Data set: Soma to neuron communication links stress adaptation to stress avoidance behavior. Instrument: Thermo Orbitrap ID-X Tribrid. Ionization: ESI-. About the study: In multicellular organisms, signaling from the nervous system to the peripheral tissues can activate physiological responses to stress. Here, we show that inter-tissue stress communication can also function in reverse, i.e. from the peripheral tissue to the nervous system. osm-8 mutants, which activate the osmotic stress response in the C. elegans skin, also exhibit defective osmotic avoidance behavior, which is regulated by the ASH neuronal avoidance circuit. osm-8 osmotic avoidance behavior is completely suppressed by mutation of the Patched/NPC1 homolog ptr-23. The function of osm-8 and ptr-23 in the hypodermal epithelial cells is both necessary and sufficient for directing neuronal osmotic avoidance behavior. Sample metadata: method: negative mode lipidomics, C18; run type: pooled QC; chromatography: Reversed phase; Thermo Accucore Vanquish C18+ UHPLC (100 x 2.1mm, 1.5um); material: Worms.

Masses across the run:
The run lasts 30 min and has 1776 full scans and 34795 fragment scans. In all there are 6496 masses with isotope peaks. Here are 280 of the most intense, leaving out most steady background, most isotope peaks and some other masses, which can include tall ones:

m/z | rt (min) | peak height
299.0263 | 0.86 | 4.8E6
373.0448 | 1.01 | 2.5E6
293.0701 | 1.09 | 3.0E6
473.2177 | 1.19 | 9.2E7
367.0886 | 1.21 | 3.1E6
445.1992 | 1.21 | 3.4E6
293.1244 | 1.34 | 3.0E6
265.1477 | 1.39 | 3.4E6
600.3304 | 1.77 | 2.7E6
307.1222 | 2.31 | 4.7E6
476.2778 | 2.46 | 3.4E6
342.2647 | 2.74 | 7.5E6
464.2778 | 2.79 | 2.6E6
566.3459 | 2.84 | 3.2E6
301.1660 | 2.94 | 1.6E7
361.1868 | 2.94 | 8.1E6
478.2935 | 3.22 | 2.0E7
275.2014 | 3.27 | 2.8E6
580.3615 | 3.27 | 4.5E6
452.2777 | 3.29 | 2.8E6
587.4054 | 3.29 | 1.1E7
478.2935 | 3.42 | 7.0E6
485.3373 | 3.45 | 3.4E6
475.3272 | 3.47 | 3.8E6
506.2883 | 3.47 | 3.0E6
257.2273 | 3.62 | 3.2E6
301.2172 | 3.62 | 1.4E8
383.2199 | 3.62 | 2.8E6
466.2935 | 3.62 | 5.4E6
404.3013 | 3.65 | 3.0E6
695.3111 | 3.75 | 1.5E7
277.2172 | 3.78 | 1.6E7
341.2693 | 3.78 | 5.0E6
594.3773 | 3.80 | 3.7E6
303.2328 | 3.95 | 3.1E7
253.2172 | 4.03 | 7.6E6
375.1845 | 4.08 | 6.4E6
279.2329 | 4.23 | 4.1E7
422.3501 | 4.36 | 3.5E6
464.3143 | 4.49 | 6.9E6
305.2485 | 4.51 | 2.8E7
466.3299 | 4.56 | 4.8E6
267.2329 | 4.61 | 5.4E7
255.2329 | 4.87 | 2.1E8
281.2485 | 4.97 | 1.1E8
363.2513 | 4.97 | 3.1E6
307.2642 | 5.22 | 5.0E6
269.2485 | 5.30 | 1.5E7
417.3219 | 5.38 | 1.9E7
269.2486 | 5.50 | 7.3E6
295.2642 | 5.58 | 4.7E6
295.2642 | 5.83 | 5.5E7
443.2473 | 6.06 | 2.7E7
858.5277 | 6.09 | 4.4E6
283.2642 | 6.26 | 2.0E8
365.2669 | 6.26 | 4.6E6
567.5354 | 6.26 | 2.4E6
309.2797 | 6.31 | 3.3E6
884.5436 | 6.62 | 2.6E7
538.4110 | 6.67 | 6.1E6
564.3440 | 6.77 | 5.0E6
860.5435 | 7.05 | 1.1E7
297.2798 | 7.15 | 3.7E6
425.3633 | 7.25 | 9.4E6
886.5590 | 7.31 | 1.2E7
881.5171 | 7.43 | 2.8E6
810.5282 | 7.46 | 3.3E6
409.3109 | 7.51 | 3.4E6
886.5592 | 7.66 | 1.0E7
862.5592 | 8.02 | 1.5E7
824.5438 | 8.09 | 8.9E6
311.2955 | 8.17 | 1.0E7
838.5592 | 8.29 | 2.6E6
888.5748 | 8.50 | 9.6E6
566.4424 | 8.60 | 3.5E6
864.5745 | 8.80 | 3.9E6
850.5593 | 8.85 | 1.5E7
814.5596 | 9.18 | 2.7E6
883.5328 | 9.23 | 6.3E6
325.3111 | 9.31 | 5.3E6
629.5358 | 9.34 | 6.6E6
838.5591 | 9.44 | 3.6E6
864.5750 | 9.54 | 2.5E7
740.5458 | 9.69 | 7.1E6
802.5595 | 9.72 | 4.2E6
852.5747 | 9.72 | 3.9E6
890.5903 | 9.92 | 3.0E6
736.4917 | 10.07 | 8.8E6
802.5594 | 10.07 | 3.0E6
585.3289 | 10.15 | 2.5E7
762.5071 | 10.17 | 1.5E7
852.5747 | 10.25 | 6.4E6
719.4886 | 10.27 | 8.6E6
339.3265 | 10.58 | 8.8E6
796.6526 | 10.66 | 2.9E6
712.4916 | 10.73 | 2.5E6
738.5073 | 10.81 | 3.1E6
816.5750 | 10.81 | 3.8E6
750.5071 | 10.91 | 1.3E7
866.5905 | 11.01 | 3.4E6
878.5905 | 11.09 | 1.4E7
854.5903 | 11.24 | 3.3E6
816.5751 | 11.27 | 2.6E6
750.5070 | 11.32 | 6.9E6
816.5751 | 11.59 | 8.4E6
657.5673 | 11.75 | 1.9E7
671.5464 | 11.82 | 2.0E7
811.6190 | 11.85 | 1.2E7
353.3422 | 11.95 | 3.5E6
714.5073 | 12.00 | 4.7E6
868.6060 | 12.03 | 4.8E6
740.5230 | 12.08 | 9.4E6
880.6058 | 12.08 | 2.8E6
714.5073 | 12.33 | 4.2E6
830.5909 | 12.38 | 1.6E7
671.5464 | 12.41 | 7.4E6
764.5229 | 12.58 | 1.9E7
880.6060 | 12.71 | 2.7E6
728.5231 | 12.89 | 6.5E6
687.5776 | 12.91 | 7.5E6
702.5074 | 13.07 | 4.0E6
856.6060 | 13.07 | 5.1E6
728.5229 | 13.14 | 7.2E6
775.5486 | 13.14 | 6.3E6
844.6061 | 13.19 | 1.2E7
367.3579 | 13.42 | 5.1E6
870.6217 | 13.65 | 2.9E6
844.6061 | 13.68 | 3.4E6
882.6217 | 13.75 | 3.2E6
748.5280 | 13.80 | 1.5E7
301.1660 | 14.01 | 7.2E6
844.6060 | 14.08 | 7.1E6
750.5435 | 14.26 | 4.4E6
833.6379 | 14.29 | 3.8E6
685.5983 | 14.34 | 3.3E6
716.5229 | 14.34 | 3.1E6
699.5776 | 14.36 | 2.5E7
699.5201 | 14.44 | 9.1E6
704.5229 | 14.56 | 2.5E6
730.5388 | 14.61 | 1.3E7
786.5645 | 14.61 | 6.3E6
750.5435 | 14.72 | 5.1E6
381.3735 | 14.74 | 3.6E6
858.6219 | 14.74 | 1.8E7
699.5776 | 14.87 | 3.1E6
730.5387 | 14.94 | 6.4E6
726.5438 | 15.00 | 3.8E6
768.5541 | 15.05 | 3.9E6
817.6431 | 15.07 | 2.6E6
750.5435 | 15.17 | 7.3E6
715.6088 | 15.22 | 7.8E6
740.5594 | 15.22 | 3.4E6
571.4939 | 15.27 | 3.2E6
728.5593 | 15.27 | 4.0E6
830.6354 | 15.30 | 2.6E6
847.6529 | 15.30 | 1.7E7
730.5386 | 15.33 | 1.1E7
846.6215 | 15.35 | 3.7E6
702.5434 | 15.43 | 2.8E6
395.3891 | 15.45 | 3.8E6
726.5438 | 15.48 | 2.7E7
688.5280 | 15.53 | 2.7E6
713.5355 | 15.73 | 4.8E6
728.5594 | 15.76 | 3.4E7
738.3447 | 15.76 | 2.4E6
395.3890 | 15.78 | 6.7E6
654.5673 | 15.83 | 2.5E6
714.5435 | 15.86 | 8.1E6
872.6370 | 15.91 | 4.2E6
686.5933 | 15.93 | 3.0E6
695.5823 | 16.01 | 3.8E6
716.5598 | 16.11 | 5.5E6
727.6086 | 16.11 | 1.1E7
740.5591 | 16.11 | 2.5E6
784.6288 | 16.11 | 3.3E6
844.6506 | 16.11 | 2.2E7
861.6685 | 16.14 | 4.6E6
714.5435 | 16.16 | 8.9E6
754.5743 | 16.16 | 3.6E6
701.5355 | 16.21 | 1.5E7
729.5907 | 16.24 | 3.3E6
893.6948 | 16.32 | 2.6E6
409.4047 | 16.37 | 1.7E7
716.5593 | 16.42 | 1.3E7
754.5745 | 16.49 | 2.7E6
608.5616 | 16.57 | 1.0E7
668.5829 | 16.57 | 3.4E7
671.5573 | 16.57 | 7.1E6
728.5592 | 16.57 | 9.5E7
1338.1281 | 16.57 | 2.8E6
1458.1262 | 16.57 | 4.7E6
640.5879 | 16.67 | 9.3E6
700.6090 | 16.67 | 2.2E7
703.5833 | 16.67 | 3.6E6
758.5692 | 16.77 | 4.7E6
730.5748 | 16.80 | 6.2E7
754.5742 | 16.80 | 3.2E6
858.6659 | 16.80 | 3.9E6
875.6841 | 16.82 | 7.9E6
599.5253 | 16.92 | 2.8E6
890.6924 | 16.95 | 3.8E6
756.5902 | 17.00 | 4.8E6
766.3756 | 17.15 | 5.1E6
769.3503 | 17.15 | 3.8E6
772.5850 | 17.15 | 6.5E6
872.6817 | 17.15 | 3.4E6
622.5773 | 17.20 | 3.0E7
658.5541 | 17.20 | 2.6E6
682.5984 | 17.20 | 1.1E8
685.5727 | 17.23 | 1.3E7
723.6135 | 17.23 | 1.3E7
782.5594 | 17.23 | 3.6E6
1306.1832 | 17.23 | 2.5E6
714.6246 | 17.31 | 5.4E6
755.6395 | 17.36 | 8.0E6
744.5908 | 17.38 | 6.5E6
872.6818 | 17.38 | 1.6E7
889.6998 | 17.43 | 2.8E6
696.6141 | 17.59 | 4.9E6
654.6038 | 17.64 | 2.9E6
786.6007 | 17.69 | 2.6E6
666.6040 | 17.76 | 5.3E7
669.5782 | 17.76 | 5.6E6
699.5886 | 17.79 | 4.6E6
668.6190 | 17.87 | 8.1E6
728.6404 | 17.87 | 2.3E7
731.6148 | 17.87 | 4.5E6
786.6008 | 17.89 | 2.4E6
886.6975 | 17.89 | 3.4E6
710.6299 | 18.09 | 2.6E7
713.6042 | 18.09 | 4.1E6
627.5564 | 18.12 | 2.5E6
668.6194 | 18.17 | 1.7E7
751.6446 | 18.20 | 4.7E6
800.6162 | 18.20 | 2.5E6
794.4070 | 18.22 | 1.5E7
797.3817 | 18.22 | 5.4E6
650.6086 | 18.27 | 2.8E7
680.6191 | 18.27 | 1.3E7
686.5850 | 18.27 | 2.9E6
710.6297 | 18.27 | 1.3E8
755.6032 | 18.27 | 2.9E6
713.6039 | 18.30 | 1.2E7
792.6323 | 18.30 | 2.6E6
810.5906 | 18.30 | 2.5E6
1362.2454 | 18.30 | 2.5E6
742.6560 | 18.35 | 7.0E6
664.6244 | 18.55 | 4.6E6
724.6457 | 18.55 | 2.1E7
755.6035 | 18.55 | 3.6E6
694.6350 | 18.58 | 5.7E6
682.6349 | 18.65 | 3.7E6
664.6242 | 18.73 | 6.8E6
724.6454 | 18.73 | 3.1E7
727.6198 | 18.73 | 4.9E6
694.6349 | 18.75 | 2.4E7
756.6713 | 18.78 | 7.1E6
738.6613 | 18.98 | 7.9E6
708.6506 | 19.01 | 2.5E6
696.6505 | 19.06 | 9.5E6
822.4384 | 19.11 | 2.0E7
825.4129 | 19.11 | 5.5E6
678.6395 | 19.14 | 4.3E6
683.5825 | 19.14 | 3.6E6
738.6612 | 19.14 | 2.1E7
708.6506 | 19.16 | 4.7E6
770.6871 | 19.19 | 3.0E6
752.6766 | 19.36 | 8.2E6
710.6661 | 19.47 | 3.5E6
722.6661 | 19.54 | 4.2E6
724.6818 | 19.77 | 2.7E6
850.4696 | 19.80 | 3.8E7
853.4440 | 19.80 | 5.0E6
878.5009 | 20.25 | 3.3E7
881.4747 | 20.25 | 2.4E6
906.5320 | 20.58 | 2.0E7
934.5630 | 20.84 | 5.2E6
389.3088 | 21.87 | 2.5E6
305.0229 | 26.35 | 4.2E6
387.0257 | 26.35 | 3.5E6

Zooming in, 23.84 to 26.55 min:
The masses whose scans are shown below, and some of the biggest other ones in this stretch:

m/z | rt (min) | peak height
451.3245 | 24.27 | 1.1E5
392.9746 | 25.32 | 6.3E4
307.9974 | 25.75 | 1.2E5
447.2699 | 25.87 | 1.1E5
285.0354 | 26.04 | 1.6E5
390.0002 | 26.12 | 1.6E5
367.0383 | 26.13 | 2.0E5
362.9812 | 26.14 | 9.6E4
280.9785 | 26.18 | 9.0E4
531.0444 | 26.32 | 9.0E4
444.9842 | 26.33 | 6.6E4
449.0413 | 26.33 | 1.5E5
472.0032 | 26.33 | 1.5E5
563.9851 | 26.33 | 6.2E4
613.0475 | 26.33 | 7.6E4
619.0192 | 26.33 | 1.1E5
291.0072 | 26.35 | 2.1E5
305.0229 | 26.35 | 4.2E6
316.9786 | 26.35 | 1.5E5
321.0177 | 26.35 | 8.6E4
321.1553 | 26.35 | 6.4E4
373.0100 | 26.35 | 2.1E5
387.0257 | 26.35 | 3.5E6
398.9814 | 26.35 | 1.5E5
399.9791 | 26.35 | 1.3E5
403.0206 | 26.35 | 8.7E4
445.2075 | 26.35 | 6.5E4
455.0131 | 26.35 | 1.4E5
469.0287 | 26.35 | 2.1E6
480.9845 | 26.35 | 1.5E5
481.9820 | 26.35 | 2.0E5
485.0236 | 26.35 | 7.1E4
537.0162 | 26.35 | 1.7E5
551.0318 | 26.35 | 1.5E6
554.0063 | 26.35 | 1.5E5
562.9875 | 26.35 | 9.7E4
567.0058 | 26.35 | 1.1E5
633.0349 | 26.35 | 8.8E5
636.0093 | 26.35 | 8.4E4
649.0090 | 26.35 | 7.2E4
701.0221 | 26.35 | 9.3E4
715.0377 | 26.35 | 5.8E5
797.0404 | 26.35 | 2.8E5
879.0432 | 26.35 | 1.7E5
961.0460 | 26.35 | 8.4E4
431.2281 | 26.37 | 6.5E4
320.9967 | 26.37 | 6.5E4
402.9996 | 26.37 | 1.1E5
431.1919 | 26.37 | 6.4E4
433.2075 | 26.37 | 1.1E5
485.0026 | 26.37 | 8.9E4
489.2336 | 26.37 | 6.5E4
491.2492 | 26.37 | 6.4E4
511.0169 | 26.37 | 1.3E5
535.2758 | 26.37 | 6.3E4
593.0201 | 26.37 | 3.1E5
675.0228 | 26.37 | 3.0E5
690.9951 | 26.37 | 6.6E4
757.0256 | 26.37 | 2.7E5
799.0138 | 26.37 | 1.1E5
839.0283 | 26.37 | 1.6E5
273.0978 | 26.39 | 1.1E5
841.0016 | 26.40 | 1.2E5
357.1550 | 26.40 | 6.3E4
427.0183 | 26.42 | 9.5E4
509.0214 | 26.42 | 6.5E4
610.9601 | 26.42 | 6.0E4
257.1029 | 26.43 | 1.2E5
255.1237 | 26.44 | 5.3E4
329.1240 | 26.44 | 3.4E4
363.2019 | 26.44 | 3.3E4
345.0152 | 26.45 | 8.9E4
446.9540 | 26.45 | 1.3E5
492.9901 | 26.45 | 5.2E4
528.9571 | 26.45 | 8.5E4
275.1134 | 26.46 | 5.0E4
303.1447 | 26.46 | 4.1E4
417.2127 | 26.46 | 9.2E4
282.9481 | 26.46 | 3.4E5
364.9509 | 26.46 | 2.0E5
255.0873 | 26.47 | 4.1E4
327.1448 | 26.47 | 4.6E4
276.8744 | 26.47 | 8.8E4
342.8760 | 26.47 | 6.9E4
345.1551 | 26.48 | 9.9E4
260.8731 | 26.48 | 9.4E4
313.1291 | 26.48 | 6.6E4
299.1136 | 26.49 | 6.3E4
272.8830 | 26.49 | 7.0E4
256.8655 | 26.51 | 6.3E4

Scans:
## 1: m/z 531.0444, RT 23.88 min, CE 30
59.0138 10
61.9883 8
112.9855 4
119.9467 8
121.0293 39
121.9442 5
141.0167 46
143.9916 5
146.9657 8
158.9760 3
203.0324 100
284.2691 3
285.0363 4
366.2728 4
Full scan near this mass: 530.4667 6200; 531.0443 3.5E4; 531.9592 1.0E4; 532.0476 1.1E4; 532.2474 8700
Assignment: No formula scored well. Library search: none.

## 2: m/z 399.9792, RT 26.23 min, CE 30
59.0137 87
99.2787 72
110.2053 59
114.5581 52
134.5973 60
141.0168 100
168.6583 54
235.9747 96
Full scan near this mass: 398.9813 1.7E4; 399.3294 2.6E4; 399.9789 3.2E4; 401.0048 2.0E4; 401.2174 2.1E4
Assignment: Probably not a sample metabolite as such: salt cluster ion, C8H14NO10PNa2K-. The spectrum may be mixed.

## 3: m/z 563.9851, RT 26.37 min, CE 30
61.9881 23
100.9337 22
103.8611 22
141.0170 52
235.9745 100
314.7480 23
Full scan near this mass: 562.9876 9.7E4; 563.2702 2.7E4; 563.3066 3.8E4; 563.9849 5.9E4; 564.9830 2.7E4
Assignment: Likely inorganic or metal-containing ion. The spectrum may be mixed.

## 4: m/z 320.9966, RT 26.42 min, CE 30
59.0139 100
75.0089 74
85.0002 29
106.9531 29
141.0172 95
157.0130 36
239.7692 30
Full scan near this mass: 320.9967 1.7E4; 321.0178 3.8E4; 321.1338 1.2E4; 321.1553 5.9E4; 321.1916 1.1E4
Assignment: Probably not a sample metabolite as such: salt cluster ion, C8H12O8Na2K-. The spectrum may be mixed.

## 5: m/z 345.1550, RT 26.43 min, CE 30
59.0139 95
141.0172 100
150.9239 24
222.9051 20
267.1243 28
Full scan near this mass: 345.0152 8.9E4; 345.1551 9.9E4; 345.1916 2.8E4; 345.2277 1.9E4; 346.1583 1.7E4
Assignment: Tentative composition C16H25O8-. Much of the strong signal is not assigned to this ion. The spectrum may be mixed.

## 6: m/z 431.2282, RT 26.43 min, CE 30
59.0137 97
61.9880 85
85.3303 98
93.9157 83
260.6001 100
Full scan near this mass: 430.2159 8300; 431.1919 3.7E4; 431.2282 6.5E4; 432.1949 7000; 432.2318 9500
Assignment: Tentative composition C21H35O9-. This ion alone may not settle the call. Much of the strong signal is not assigned to this ion.

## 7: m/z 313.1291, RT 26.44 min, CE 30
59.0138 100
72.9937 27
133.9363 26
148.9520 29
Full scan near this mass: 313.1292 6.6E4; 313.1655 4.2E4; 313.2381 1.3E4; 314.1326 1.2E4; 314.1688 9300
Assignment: Fragments: 72.9937 C2HO3-, 59.0138 C2H3O2-. Tentative composition C15H21O7-. The spectrum may be mixed.

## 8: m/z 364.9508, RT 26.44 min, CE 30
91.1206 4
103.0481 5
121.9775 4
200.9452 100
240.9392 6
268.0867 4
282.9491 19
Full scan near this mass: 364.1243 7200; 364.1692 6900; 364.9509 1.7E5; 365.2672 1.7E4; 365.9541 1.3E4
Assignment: Likely inorganic or metal-containing ion.

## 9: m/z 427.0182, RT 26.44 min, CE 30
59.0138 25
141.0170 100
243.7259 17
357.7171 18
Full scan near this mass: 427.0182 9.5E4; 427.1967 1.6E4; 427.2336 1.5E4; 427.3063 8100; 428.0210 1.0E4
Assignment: Probably not a sample metabolite as such: salt cluster ion, C10H16O11Na5-. A better scan would help confirm this.

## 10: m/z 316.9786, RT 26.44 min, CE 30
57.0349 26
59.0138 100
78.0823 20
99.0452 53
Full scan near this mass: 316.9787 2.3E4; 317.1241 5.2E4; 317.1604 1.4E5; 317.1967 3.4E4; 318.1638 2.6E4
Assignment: Probably not a sample metabolite as such: salt cluster ion, C2H11O9Na6-. A better scan would help confirm this. The spectrum may be mixed.

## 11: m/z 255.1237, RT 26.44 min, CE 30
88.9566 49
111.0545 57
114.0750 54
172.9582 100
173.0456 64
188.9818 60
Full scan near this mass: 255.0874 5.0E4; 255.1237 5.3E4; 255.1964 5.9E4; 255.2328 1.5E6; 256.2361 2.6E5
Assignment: Tentative composition C13H19O5-. A better scan would help confirm this. The spectrum may be mixed.

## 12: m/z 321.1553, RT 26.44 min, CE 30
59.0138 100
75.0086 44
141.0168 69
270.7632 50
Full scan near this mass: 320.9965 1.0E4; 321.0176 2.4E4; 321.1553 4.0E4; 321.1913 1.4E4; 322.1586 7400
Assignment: Tentative composition C14H25O8-. The spectrum may be mixed.

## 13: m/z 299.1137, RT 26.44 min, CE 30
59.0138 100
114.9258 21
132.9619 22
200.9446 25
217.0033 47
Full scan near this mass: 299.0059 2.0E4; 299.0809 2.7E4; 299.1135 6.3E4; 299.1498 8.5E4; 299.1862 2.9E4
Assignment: Tentative composition C14H19O7-. This ion alone may not settle the call. The spectrum may be mixed.

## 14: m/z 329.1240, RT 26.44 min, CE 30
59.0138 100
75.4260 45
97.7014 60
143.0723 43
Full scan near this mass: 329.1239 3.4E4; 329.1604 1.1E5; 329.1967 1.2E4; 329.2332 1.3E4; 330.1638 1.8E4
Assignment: Tentative composition C15H21O8-. A better scan would help confirm this. The spectrum may be mixed.

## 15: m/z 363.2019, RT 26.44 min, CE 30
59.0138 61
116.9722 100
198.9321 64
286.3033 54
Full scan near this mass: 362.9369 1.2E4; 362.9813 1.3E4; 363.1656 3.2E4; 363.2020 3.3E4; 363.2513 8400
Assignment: Tentative composition C17H31O8-. A better scan would help confirm this. Much of the strong signal is not assigned to this ion. The spectrum may be mixed.

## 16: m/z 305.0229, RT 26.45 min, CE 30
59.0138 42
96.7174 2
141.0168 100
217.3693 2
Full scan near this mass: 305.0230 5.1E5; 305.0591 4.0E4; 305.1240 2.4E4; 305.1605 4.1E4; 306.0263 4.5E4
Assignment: Probably not a sample metabolite as such: salt cluster ion, C8H12O8Na3-.

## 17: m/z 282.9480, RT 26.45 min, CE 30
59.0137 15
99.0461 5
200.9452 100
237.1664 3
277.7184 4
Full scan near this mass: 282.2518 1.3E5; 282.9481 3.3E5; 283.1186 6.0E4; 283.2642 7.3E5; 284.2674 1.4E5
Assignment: Likely inorganic or metal-containing ion. The spectrum may be mixed.

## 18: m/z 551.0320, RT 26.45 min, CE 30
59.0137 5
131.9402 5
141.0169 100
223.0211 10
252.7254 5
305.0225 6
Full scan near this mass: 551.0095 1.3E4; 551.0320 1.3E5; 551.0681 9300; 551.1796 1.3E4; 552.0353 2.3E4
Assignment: Probably not a sample metabolite as such: salt cluster ion, C14H21O14Na6-.

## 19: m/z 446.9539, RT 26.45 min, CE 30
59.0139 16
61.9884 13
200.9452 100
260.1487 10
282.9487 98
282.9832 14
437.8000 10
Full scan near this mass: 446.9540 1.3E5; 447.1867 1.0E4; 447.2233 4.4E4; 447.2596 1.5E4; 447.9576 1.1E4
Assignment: Likely inorganic or metal-containing ion.

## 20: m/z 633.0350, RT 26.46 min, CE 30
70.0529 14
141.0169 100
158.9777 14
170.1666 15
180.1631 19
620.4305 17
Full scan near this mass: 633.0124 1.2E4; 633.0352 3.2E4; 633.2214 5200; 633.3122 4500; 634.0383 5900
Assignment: Probably not a sample metabolite as such: salt cluster ion, C16H24O16Na7-. A better scan would help confirm this.

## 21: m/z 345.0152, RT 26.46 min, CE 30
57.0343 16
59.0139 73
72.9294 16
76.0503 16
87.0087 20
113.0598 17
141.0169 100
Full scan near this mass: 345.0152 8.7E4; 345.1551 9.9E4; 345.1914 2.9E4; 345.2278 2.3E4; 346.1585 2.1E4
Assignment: Probably not a sample metabolite as such: salt cluster ion, C8H13O9Na4-. The spectrum may be mixed.

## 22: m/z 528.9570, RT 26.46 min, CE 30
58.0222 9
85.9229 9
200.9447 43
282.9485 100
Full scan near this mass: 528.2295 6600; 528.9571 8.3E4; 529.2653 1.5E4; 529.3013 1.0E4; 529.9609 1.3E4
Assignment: Likely inorganic or metal-containing ion.

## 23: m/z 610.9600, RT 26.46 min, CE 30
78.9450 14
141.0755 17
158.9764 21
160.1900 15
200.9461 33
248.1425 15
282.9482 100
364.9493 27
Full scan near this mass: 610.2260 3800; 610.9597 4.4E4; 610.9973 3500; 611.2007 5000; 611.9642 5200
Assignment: Likely inorganic or metal-containing ion.

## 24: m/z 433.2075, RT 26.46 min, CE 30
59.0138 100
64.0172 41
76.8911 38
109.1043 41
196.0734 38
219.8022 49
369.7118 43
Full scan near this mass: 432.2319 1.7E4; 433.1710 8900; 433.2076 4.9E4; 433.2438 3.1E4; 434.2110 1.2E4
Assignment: Tentative composition C20H33O10-. A better scan would help confirm this. The spectrum may be mixed.

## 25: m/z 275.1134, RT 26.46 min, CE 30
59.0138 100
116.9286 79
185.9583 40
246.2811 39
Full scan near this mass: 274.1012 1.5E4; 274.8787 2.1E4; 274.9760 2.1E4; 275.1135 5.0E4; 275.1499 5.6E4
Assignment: Composition C12H19O7-; not identified further. The spectrum may be mixed.

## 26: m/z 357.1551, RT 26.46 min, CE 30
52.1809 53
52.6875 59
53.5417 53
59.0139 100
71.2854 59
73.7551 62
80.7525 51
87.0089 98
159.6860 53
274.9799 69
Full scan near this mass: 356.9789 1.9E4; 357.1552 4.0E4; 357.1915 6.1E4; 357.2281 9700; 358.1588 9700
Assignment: Tentative composition C17H25O8-. Much of the strong signal is not assigned to this ion. The spectrum may be mixed.

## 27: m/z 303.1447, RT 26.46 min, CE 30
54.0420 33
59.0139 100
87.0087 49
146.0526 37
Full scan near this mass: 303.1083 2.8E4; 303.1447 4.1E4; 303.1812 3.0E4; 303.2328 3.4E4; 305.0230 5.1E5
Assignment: Tentative composition C14H23O7-. The spectrum may be mixed.

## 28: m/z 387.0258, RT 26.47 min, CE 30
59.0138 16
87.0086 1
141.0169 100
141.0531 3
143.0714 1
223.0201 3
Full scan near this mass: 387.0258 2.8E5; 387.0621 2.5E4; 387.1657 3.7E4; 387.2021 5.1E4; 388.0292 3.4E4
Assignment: Probably not a sample metabolite as such: salt cluster ion, C10H15O10Na4-.

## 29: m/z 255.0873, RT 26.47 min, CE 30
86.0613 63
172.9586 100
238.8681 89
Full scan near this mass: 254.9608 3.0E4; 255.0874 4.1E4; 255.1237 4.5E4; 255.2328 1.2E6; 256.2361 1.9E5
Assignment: Tentative composition C12H15O6-. A better scan would help confirm this. The spectrum may be mixed.

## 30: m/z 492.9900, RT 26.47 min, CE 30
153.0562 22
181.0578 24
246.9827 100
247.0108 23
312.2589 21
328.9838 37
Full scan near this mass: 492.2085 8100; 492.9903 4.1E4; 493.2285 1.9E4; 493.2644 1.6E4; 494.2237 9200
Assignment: Likely inorganic or metal-containing ion. A better scan would help confirm this. The spectrum may be mixed.

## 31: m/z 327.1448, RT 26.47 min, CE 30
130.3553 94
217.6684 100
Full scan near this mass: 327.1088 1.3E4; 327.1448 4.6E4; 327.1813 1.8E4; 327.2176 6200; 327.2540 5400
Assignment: Tentative composition C16H23O7-. A better scan would help confirm this. Much of the strong signal is not assigned to this ion. The spectrum may be mixed.

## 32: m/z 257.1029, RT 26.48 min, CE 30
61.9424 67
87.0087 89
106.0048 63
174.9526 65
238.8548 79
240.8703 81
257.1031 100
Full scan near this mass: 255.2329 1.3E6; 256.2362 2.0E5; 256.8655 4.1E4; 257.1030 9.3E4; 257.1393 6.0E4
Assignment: Composition C12H17O6-; not identified further. A better scan would help confirm this. The spectrum may be mixed.

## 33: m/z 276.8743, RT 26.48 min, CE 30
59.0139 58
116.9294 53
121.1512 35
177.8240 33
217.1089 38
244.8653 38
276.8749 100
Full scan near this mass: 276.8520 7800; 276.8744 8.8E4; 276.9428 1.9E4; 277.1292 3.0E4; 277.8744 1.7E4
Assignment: Likely inorganic or metal-containing ion. A better scan would help confirm this. The spectrum may be mixed.

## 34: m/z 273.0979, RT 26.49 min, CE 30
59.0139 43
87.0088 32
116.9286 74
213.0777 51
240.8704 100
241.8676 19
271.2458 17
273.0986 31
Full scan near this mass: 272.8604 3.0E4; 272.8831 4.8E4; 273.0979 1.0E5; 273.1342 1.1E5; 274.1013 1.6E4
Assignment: Neutral losses: C2H4O2 to 213.0777. Composition C12H17O7-; not identified further. A better scan would help confirm this. The spectrum may be mixed.

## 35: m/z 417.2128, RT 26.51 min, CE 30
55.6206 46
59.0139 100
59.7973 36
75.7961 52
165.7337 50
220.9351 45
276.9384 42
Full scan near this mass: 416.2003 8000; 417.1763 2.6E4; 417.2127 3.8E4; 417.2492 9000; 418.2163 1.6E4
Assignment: Composition C20H33O9-; not identified further. A better scan would help confirm this. Much of the strong signal is not assigned to this ion. The spectrum may be mixed.

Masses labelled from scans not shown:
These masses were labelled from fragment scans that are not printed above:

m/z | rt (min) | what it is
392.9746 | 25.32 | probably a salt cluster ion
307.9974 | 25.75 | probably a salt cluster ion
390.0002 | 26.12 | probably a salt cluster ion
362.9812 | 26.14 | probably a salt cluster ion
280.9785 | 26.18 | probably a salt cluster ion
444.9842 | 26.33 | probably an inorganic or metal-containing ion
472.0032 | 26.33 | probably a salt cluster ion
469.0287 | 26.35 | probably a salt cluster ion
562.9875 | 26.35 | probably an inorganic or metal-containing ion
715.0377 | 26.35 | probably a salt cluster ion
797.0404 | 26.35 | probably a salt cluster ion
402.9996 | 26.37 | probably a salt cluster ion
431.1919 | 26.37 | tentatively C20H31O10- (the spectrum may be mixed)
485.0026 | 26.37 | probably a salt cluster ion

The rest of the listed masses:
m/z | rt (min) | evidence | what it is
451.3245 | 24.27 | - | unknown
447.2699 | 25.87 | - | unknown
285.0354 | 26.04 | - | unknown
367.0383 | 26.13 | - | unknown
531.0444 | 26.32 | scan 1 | unknown
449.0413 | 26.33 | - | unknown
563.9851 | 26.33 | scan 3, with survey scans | probably an isotope peak of 562.9875
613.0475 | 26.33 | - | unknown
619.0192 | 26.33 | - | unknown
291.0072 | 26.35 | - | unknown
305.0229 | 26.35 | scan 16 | probably a salt cluster ion
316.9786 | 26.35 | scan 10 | probably a salt cluster ion
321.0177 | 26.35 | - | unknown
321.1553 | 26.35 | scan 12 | tentatively C14H25O8- (the spectrum may be mixed)
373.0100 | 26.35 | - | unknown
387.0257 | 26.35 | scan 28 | probably a salt cluster ion
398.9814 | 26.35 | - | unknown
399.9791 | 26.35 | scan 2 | probably a salt cluster ion
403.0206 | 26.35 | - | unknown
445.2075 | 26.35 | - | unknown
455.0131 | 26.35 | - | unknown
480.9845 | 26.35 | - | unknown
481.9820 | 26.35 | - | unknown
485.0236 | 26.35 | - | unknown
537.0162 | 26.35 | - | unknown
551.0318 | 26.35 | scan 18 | probably a salt cluster ion
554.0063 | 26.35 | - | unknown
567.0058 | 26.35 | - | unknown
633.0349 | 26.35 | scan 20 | probably a salt cluster ion
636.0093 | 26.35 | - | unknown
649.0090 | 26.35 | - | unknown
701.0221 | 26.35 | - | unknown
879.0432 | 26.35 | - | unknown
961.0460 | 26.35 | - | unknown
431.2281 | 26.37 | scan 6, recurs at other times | tentatively C21H35O9- (the spectrum may be mixed) (perhaps background, or a peak's tail)
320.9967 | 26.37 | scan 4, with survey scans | probably an isotope peak of 319.0021
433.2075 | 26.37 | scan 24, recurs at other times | tentatively C20H33O10- (the spectrum may be mixed) (perhaps background, or a peak's tail)
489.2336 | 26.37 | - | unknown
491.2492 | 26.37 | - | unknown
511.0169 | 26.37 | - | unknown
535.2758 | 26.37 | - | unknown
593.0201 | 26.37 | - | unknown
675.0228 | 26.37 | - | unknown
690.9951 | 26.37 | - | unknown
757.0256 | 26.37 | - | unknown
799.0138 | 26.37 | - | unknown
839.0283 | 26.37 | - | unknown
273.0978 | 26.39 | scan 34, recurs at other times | probably C12H17O7- (the spectrum may be mixed) (perhaps background, or a peak's tail)
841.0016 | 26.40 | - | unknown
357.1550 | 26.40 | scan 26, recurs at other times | tentatively C17H25O8- (the spectrum may be mixed) (perhaps background, or a peak's tail)
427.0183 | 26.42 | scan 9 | probably a salt cluster ion
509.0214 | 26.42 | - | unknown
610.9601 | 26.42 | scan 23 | probably an inorganic or metal-containing ion
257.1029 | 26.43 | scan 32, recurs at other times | probably C12H17O6- (the spectrum may be mixed) (perhaps background, or a peak's tail)
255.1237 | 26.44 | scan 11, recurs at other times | tentatively C13H19O5- (the spectrum may be mixed) (perhaps background, or a peak's tail)
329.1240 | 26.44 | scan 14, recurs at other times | tentatively C15H21O8- (the spectrum may be mixed) (perhaps background, or a peak's tail)
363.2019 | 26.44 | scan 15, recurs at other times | tentatively C17H31O8- (the spectrum may be mixed) (perhaps background, or a peak's tail)
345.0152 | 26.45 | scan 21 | probably a salt cluster ion
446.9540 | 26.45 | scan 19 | probably an inorganic or metal-containing ion
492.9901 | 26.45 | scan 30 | probably an inorganic or metal-containing ion
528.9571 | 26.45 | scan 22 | probably an inorganic or metal-containing ion
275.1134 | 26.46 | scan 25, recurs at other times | probably C12H19O7- (the spectrum may be mixed) (perhaps background, or a peak's tail)
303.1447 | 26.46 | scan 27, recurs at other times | tentatively C14H23O7- (the spectrum may be mixed) (perhaps background, or a peak's tail)
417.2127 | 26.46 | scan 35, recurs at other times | probably C20H33O9- (the spectrum may be mixed) (perhaps background, or a peak's tail)
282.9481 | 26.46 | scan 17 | probably an inorganic or metal-containing ion
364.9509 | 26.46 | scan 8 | probably an inorganic or metal-containing ion
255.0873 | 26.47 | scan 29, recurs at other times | tentatively C12H15O6- (the spectrum may be mixed) (perhaps background, or a peak's tail)
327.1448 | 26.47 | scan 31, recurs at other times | tentatively C16H23O7- (the spectrum may be mixed) (perhaps background, or a peak's tail)
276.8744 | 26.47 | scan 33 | probably an inorganic or metal-containing ion
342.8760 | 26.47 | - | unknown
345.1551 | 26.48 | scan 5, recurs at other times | tentatively C16H25O8- (the spectrum may be mixed) (perhaps background, or a peak's tail)
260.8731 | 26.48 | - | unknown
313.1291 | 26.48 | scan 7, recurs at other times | tentatively C15H21O7- (the spectrum may be mixed) (perhaps background, or a peak's tail)
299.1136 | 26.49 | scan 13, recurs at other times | tentatively C14H19O7- (the spectrum may be mixed) (perhaps background, or a peak's tail)
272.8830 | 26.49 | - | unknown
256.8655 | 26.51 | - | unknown